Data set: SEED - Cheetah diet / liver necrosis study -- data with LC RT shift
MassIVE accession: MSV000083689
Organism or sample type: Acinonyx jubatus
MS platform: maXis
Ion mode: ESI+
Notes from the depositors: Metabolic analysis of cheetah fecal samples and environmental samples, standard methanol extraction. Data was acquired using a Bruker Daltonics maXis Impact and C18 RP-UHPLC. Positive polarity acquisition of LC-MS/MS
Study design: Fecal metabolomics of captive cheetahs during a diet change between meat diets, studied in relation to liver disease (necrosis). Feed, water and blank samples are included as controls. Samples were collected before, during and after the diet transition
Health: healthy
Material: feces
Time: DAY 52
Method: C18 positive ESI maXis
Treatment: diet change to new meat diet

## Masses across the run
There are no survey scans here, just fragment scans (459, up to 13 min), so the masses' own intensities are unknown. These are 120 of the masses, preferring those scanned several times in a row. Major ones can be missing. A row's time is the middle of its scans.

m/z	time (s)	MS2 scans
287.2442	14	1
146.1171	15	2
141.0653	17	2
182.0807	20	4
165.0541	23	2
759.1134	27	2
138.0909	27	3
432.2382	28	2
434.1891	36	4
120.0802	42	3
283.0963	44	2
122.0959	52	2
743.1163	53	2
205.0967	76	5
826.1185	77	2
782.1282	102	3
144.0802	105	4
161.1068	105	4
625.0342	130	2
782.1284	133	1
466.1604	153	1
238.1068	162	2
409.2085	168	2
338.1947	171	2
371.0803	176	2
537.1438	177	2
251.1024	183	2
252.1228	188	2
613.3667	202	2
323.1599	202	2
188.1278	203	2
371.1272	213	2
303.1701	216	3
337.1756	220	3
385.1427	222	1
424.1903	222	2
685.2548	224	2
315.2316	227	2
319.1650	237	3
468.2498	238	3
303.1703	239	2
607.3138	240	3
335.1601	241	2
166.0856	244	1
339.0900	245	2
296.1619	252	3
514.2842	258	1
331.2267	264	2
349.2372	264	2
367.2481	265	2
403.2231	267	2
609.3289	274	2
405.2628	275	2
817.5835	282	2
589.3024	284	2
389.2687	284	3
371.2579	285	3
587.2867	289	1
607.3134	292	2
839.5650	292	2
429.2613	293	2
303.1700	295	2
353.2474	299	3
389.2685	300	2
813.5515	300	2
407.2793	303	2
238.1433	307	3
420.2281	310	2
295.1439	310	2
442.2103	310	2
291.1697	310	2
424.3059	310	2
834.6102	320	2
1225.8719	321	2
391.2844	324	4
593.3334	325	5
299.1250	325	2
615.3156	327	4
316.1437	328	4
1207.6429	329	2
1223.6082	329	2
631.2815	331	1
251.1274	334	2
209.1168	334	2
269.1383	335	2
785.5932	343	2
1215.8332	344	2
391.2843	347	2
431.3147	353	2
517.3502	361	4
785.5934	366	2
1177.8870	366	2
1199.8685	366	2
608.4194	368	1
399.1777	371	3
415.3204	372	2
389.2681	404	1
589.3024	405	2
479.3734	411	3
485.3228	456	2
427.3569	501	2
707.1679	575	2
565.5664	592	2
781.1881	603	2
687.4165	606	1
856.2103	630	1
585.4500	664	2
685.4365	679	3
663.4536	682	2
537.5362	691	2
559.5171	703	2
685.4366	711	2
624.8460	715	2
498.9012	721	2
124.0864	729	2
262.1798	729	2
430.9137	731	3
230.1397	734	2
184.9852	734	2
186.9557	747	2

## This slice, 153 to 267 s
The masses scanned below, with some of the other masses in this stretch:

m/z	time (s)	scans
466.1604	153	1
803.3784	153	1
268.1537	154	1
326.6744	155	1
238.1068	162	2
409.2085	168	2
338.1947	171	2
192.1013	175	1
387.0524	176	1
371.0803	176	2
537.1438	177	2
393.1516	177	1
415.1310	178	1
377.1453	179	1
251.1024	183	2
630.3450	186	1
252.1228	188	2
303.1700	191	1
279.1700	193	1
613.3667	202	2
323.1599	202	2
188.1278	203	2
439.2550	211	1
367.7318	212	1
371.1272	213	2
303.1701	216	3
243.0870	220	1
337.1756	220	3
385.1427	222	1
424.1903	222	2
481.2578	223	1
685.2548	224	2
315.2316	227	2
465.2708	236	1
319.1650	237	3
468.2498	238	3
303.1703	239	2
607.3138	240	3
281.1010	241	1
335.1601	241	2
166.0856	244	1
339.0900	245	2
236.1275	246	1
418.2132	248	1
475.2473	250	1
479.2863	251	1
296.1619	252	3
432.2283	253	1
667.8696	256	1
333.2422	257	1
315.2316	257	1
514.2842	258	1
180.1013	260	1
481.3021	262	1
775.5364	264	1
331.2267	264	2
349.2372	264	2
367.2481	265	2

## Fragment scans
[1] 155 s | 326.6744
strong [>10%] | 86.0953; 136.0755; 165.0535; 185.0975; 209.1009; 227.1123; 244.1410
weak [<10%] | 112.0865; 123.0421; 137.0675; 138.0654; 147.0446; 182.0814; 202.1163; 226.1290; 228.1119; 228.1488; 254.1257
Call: Fragments with one fitting formula: 112.0865 C5H10N3+. Formula: undetermined. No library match.

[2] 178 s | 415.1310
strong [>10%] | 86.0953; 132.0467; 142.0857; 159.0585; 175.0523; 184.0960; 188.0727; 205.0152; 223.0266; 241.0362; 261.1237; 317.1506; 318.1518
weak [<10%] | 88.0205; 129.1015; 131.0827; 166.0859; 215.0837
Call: Likely CCC(=O)SCCNC(=O)CCNC(=O)C(O)C(C)(C)COP(=O)(O)O (C14H27N2O8PS, [M+H]+). Confidence 0.72. Class: Carboxylic acids and derivatives.
Structure candidates for C14H27N2O8PS [M+H]+, most likely first:
- CCC(=O)SCCNC(=O)CCNC(=O)C(O)C(C)(C)COP(=O)(O)O (72%)
- something else (28%)
Peaks:
- 86.0953 C5H12N+
- 88.0205 C3H6NS+
- 129.1015 C6H13N2O+
- 132.0467 C5H10NOS+ from *NCCSC(=O)CC
- 142.0857 C7H12NO2+
- 159.0585 C6H11N2OS+
- 166.0859 C9H12NO2+
- 175.0523 C6H11N2O2S+
- 184.0960 C9H14NO3+
- 188.0727 C8H14NO2S+ from *CCC(=O)NCCSC(=O)CC
- 215.0837 C9H15N2O2S+
- 261.1237 C12H22O4P+ (C2H6N2O4S lost)
- 317.1506 C14H25N2O4S+ from *CC(C)(C)C(O)C(=O)NCCC(=O)NCCSC(=O)CC

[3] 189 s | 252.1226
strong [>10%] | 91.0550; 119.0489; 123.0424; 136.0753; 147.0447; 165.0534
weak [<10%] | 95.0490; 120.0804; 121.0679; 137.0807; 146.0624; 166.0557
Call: Putatively Tyr-C4:0 (C13H17NO4, [M+H]+): CCCC(=O)NC(Cc1ccc(O)cc1)C(=O)O.
Peaks:
- 95.0490 C6H7O+ from *c1ccc(O)cc1
- 119.0489 C8H7O+ (C5H11NO3 lost)
- 136.0753 C8H10NO+ tyrosine immonium
- 165.0534 C9H9O3+ from *C(Cc1ccc(O)cc1)C(=O)O

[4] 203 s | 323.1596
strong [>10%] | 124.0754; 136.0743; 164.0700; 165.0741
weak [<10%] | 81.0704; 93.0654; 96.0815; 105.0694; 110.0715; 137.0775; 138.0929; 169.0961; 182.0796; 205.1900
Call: Ion formula C16H23N2O5+; adduct and structure open. Confidence 0.98.
Peaks:
- 124.0754 C7H10NO+ (C9H13NO4 lost)
- 136.0743 C8H10NO+ (C8H13NO4 lost)
- 164.0700 C9H10NO2+ (C7H13NO3 lost)

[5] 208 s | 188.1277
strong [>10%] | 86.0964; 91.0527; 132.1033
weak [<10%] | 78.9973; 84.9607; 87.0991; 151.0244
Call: Likely formula C9H17NO3 ([M+H]+, ion C9H18NO3+). A better scan would help confirm this. Confidence 0.72.
Peaks:
- 86.0964 C5H12N+ (C4H6O3 lost)

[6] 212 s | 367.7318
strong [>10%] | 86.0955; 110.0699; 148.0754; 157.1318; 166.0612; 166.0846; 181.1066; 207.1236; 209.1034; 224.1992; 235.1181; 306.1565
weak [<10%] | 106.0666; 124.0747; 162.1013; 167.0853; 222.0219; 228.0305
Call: Fragments with one fitting formula: 162.1013 C9H12N3+, 86.0955 C5H12N+. Possible markers: 86.0955 (leucine or isoleucine immonium). Formula: undetermined. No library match.

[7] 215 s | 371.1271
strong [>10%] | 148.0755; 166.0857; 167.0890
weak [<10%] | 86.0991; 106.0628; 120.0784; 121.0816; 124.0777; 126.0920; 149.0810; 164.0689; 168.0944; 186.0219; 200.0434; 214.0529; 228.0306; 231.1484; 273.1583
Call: Formula candidates: C16H23N2O6S+ 0.30. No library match.

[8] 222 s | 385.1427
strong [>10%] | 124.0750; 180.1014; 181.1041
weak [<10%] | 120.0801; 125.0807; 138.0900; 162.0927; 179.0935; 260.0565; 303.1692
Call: Formula candidates: C17H25N2O6S+ 0.33. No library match.

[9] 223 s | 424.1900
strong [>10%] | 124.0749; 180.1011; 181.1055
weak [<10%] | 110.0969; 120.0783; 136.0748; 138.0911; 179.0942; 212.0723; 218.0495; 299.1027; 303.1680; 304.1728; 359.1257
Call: Formula candidates: C20H30N3O5S+ 0.34. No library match.

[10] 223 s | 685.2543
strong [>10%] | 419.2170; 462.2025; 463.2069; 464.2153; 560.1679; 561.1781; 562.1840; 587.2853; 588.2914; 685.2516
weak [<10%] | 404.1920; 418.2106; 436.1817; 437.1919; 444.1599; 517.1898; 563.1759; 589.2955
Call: Likely formula C33H40N4O10S ([M+H]+, ion C33H41N4O10S+). Confidence 0.87. Class: Tetrapyrroles and derivatives.
Peaks:
- 560.1679 C26H30N3O9S+ (C7H11NO lost)
- 561.1781 C28H33O10S+ (C5H8N4 lost)
- 587.2853 C33H39N4O6+ (H2O4S lost)
- 685.2516 C33H41N4O10S+ precursor

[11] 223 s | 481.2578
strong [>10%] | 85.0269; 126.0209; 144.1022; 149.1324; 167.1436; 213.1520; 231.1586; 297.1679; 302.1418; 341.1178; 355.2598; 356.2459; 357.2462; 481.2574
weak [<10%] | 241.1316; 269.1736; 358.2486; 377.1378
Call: Ion formula C21H41N2O8S+; adduct and structure open. A better scan would help confirm this.

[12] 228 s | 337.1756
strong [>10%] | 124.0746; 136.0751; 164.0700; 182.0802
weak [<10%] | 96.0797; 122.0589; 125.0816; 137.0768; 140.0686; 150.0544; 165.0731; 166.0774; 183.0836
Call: Ion formula probably C17H25N2O5+. Confidence 0.54.
Peaks:
- 124.0746 C7H10NO+
- 136.0751 C8H10NO+
- 164.0700 C9H10NO2+ (C8H15NO3 lost)
- 182.0802 C9H12NO3+ (C8H13NO2 lost)

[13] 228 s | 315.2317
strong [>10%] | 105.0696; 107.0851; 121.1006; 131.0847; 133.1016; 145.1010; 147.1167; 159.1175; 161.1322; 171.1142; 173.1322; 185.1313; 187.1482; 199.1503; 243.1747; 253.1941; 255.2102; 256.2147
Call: Ion formula C21H31O2+; adduct and structure open. Confidence 1.00. Class: Steroids and steroid derivatives.
Peaks:
- 105.0696 C8H9+
- 107.0851 C8H11+
- 121.1006 C9H13+ (C12H18O2 lost)
- 131.0847 C10H11+ (C11H20O2 lost)
- 133.1016 C10H13+ (C11H18O2 lost)
- 145.1010 C11H13+ (C10H18O2 lost)
- 147.1167 C11H15+ (C10H16O2 lost)
- 161.1322 C12H17+ (C9H14O2 lost)
- 173.1322 C13H17+ (C8H14O2 lost)
- 185.1313 C14H17+ (C7H14O2 lost)
- 187.1482 C14H19+ (C7H12O2 lost)
- 243.1747 C17H23O+ (C4H8O lost)
- 253.1941 C19H25+ (C2H6O2 lost)
- 255.2102 C19H27+ (C2H4O2 lost)

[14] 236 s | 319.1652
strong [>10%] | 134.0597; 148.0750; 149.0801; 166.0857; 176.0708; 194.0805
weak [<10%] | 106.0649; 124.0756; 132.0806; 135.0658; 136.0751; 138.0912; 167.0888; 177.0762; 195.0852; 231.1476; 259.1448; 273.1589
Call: Likely formula C17H22N2O4 ([M+H]+, ion C17H23N2O4+). Confidence 0.88.
Peaks:
- 106.0649 C7H8N+
- 134.0597 C8H8NO+ (C9H15NO3 lost)
- 136.0751 C8H10NO+ (C9H13NO3 lost)
- 148.0750 C9H10NO+ (C8H13NO3 lost)
- 166.0857 C9H12NO2+ (C8H11NO2 lost)
- 176.0708 C10H10NO2+ (C7H13NO2 lost)
- 194.0805 C10H12NO3+ (C7H11NO lost)
- 273.1589 C16H21N2O2+ (CH2O2 lost)

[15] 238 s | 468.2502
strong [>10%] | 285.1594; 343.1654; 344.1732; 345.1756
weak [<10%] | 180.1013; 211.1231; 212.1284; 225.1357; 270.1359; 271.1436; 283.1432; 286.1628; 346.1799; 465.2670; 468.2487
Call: Ion formula C26H34N3O5+; adduct and structure open. May be an in-source fragment. Confidence 0.94.
Peaks:
- 271.1436 C16H19N2O2+ (C10H15NO3 lost)
- 285.1594 C17H21N2O2+ (C9H13NO3 lost)
- 343.1654 C19H23N2O4+ (C7H11NO lost)
- 344.1732 C19H24N2O4+•
- 468.2487 C26H34N3O5+ precursor

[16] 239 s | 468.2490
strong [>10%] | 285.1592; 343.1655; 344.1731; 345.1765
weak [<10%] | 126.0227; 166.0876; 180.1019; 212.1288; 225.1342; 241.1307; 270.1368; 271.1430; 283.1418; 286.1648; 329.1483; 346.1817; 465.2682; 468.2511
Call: Ion formula C26H34N3O5+; adduct and structure open. May be an in-source fragment. Confidence 0.93.
Peaks:
- 271.1430 C16H19N2O2+ (C10H15NO3 lost)
- 285.1592 C17H21N2O2+ (C9H13NO3 lost)
- 343.1655 C19H23N2O4+ (C7H11NO lost)
- 344.1731 C19H24N2O4+•
- 468.2511 C26H34N3O5+ precursor

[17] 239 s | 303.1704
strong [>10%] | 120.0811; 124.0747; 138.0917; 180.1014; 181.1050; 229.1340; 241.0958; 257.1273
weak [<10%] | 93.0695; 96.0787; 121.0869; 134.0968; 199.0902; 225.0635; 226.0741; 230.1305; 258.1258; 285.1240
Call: Ion formula probably C17H23N2O3+. Confidence 0.75.
Peaks:
- 93.0695 C7H9+
- 120.0811 C8H10N+ (C9H13NO3 lost)
- 124.0747 C7H10NO+ (C10H13NO2 lost)
- 134.0968 C9H12N+ (C8H11NO3 lost)
- 138.0917 C8H12NO+ (C9H11NO2 lost)
- 180.1014 C10H14NO2+ (C7H9NO lost)
- 241.0958 C14H13N2O2+
- 257.1273 C15H17N2O2+ (C2H6O lost)

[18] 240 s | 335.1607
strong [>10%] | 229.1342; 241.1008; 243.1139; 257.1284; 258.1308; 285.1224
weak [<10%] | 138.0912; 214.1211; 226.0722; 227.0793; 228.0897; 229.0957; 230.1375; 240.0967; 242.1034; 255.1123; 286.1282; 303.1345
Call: Likely formula C17H22N2O5 ([M+H]+, ion C17H23N2O5+). Confidence 0.93.
Peaks:
- 138.0912 C8H12NO+ (C9H11NO4 lost)
- 214.1211 C14H16NO+ (C3H7NO4 lost)
- 229.0957 C13H13N2O2+ (C4H10O3 lost)
- 255.1123 C15H15N2O2+
- 257.1284 C15H17N2O2+ (C2H6O3 lost)
- 285.1224 C16H17N2O3+

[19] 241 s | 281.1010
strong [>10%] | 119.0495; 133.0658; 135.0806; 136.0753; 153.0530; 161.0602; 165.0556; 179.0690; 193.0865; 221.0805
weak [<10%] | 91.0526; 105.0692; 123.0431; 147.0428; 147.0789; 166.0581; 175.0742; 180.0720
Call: Fragments with one fitting formula: 136.0753 C8H10NO+, 135.0806 C9H11O+, 105.0692 C8H9+. Possible markers: 136.0753 (tyrosine immonium). Formula: undetermined. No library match.

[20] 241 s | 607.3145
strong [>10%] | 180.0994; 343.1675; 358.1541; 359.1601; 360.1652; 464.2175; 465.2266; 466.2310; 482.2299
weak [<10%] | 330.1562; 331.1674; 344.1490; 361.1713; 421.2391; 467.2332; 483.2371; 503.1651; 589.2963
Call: Likely formula C33H42N4O7 ([M+H]+, ion C33H43N4O7+). Confidence 0.91. Class: Tetrapyrroles and derivatives.
Peaks:
- 331.1674 C23H23O2+
- 343.1675 C24H23O2+
- 344.1490 C19H22NO5+
- 358.1541 C22H20N3O2+
- 359.1601 C19H23N2O5+
- 464.2175 C26H30N3O5+ (C7H13NO2 lost)
- 465.2266 C28H33O6+ (C5H10N4O lost)
- 466.2310 C26H32N3O5+ (C7H11NO2 lost)
- 482.2299 C31H32NO4+
- 483.2371 C28H35O7+ (C5H8N4 lost)

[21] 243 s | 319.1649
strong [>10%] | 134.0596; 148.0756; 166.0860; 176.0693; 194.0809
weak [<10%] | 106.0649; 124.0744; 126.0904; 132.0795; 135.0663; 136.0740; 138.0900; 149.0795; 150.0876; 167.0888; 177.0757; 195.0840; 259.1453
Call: Likely formula C17H22N2O4 ([M+H]+, ion C17H23N2O4+). Confidence 0.88.
Peaks:
- 106.0649 C7H8N+
- 124.0744 C7H10NO+ (C10H13NO3 lost)
- 132.0795 C9H10N+ (C8H13NO4 lost)
- 134.0596 C8H8NO+ (C9H15NO3 lost)
- 148.0756 C9H10NO+ (C8H13NO3 lost)
- 166.0860 C9H12NO2+ (C8H11NO2 lost)
- 176.0693 C10H10NO2+ (C7H13NO2 lost)
- 194.0809 C10H12NO3+ (C7H11NO lost)

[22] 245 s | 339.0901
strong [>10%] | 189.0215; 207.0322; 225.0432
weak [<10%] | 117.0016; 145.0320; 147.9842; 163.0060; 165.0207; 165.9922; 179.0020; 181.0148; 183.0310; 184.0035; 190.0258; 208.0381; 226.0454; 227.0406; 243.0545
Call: Reads as siloxane background ion. Confidence 0.95.

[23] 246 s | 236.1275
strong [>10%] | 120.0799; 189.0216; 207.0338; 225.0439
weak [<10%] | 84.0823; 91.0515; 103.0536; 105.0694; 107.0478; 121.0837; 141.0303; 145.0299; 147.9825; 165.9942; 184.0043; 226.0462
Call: Ion formula probably C13H18NO3+. This spectrum alone may not be enough to confirm it. Confidence 0.69.
Structure candidates for C13H17NO3 [M+H]+, most likely first:
- Phe-C4:0, CCCC(=O)NC(Cc1ccccc1)C(=O)O (36%)
- 2-(2-methylpropanoylamino)-3-phenylpropanoic acid, CC(C)C(=O)NC(Cc1ccccc1)C(=O)O (4%)
- something else (60%)
Peaks:
- 103.0536 C8H7+ (C5H11NO3 lost)
- 105.0694 C8H9+ (C5H9NO3 lost)
- 107.0478 C7H7O+ (C6H11NO2 lost)
- 120.0799 C8H10N+ (C5H8O3 lost)

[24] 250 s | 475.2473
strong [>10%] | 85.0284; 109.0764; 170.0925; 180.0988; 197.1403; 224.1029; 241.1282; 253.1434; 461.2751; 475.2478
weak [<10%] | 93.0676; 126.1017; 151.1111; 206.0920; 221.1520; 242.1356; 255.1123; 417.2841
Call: Fragments with one fitting formula: 126.1017 C6H12N3+, 109.0764 C6H9N2+, 85.0284 C4H5O2+. Formula: undetermined. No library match.

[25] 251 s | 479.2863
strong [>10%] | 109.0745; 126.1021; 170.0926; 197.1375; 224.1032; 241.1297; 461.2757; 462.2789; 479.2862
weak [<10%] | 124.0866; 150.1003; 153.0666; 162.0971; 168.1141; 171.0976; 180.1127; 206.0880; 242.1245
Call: Ion formula probably C24H39N4O6+. Confidence 0.67.
Peaks:
- 124.0866 C6H10N3+
- 126.1021 C6H12N3+
- 170.0926 C7H12N3O2+
- 180.1127 C9H14N3O+
- 461.2757 C24H37N4O5+ (H2O lost)
- 479.2862 C24H39N4O6+ precursor

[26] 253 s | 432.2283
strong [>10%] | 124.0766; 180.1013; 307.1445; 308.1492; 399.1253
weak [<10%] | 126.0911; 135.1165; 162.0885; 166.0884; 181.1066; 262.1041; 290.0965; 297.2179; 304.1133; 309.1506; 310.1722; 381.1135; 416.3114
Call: Ion formula probably C26H30N3O3+. Confidence 0.56.
Peaks:
- 126.0911 C7H12NO+
- 135.1165 C10H15+
- 180.1013 C10H14NO2+
- 307.1445 C19H19N2O2+ (C7H11NO lost)

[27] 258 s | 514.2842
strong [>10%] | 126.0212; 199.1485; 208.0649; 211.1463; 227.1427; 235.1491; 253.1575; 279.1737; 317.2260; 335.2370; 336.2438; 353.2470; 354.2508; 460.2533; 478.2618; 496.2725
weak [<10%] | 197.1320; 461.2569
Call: [M+H]+ of C26H43NO7S; best candidate, uncertain: 7-oxo-taurodeoxycholate, CC(CCC(=O)NCCS(=O)(=O)O)C1CCC2C3C(=O)CC4CC(O)CCC4(C)C3CC(O)C12C. Confidence 0.69. Class: Steroids and steroid derivatives.
Structure candidates for C26H43NO7S [M+H]+, most likely first:
- 7-oxo-taurodeoxycholate, CC(CCC(=O)NCCS(=O)(=O)O)C1CCC2C3C(=O)CC4CC(O)CCC4(C)C3CC(O)C12C (69%)
- something else (31%)
Peaks:
- 126.0212 C2H8NO3S+
- 197.1320 C15H17+
- 199.1485 C15H19+
- 211.1463 C16H19+
- 227.1427 C16H19O+
- 253.1575 C18H21O+
- 279.1737 C20H23O+
- 317.2260 C24H29+
- 335.2370 C24H31O+
- 336.2438 C24H32O+•
- 353.2470 C24H33O2+
- 478.2618 C26H40NO5S+ (2 H2O lost)
- 496.2725 C26H42NO6S+ (H2O lost)

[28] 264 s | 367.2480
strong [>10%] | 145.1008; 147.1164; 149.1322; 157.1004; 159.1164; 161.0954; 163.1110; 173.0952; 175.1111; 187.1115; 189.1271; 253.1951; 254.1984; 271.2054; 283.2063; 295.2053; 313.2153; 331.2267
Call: [M+H]+ of C21H34O5; best candidate, uncertain: Cortolone, CC12CCC(O)CC1CCC1C2C(=O)CC2(C)C1CCC2(O)C(O)CO. Confidence 0.56. Class: Steroids and steroid derivatives.
Structure candidates for C21H34O5 [M+H]+, most likely first:
- Cortolone, CC12CCC(O)CC1CCC1C2C(=O)CC2(C)C1CCC2(O)C(O)CO (56%)
- something else (44%)
Peaks:
- 145.1008 C11H13+
- 147.1164 C11H15+
- 149.1322 C11H17+
- 157.1004 C12H13+
- 159.1164 C12H15+
- 161.0954 C11H13O+
- 163.1110 C11H15O+
- 173.0952 C12H13O+
- 175.1111 C12H15O+ (C9H20O4 lost)
- 187.1115 C13H15O+
- 189.1271 C13H17O+ (C8H18O4 lost)
- 253.1951 C19H25+
- 271.2054 C19H27O+
- 295.2053 C21H27O+
- 313.2153 C21H29O2+ (3 H2O lost)
- 331.2267 C21H31O3+ (2 H2O lost)

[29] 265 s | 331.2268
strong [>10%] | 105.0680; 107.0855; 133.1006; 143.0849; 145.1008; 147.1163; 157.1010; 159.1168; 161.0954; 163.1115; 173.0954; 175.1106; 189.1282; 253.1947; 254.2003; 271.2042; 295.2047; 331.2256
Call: Comes out with scan 28, and the two masses fit one molecule, C21H34O5, as [M+H]+ there and [M+H-2H2O]+ here. That would make the ion C21H31O3+.
Peaks:
- 107.0855 C8H11+
- 133.1006 C10H13+ (C11H18O3 lost)
- 143.0849 C11H11+ (C10H20O3 lost)
- 145.1008 C11H13+ (C10H18O3 lost)
- 147.1163 C11H15+ (C10H16O3 lost)
- 157.1010 C12H13+ (C9H18O3 lost)
- 159.1168 C12H15+ (C9H16O3 lost)
- 161.0954 C11H13O+ (C10H18O2 lost)
- 163.1115 C11H15O+ (C10H16O2 lost)
- 173.0954 C12H13O+ (C9H18O2 lost)
- 175.1106 C12H15O+ (C9H16O2 lost)
- 253.1947 C19H25+ (C2H6O3 lost)
- 271.2042 C19H27O+ (C2H4O2 lost)
- 331.2256 C21H31O3+ precursor

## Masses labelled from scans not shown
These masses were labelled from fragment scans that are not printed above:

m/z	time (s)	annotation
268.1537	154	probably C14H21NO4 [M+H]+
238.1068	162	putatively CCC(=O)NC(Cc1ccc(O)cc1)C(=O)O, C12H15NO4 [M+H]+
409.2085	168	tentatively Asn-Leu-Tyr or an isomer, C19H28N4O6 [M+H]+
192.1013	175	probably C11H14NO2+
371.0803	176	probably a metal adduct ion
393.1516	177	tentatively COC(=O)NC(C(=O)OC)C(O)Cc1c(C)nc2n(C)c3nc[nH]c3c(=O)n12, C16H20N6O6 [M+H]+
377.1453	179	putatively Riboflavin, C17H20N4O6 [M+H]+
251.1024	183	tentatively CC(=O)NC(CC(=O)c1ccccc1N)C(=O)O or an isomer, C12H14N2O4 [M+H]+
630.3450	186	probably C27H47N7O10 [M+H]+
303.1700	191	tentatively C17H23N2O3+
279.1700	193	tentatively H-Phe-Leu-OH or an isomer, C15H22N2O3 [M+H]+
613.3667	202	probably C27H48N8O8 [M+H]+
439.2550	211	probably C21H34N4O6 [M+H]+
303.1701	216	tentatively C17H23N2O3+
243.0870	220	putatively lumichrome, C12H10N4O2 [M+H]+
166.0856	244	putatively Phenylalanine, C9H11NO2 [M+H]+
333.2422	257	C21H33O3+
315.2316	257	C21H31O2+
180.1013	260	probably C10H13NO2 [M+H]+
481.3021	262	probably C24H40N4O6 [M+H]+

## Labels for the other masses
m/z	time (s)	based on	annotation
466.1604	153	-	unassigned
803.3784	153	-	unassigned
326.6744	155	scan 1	unassigned
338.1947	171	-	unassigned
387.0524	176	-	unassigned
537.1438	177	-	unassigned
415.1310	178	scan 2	likely CCC(=O)SCCNC(=O)CCNC(=O)C(O)C(C)(C)COP(=O)(O)O, C14H27N2O8PS [M+H]+
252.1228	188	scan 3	putatively Tyr-C4:0, C13H17NO4 [M+H]+
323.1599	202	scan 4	C16H23N2O5+
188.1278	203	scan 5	probably C9H17NO3 [M+H]+
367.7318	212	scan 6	unassigned
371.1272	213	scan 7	unassigned
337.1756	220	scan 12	tentatively C17H25N2O5+
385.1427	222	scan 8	unassigned
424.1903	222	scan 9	unassigned
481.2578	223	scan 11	probably C21H41N2O8S+
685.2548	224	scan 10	probably C33H40N4O10S [M+H]+
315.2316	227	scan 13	C21H31O2+
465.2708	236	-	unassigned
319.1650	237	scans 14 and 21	probably C17H22N2O4 [M+H]+
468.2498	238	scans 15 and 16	probably C26H34N3O5+
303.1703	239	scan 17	tentatively C17H23N2O3+
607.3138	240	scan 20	probably C33H42N4O7 [M+H]+
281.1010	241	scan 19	unassigned
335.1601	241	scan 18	probably C17H22N2O5 [M+H]+
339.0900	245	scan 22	probably a siloxane background ion
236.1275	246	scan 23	tentatively C13H18NO3+
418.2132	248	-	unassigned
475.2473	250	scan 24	unassigned
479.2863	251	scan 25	tentatively C24H39N4O6+
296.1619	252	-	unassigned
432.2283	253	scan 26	tentatively C26H30N3O3+
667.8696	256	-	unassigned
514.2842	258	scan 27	tentatively 7-oxo-taurodeoxycholate, C26H43NO7S [M+H]+
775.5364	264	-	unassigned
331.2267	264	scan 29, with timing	probably [M+H-2H2O]+ of the molecule that gives 367.2481 (tentatively Cortolone)
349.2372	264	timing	probably [M+H-H2O]+ of the molecule that gives 367.2481 (tentatively Cortolone)
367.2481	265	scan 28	tentatively Cortolone, C21H34O5 [M+H]+

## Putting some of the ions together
- At 265 s, 3 masses probably come from one molecule, tentatively Cortolone (C21H34O5): 367.2481 [M+H]+, 349.2372 [M+H-H2O]+ and 331.2267 [M+H-2H2O]+.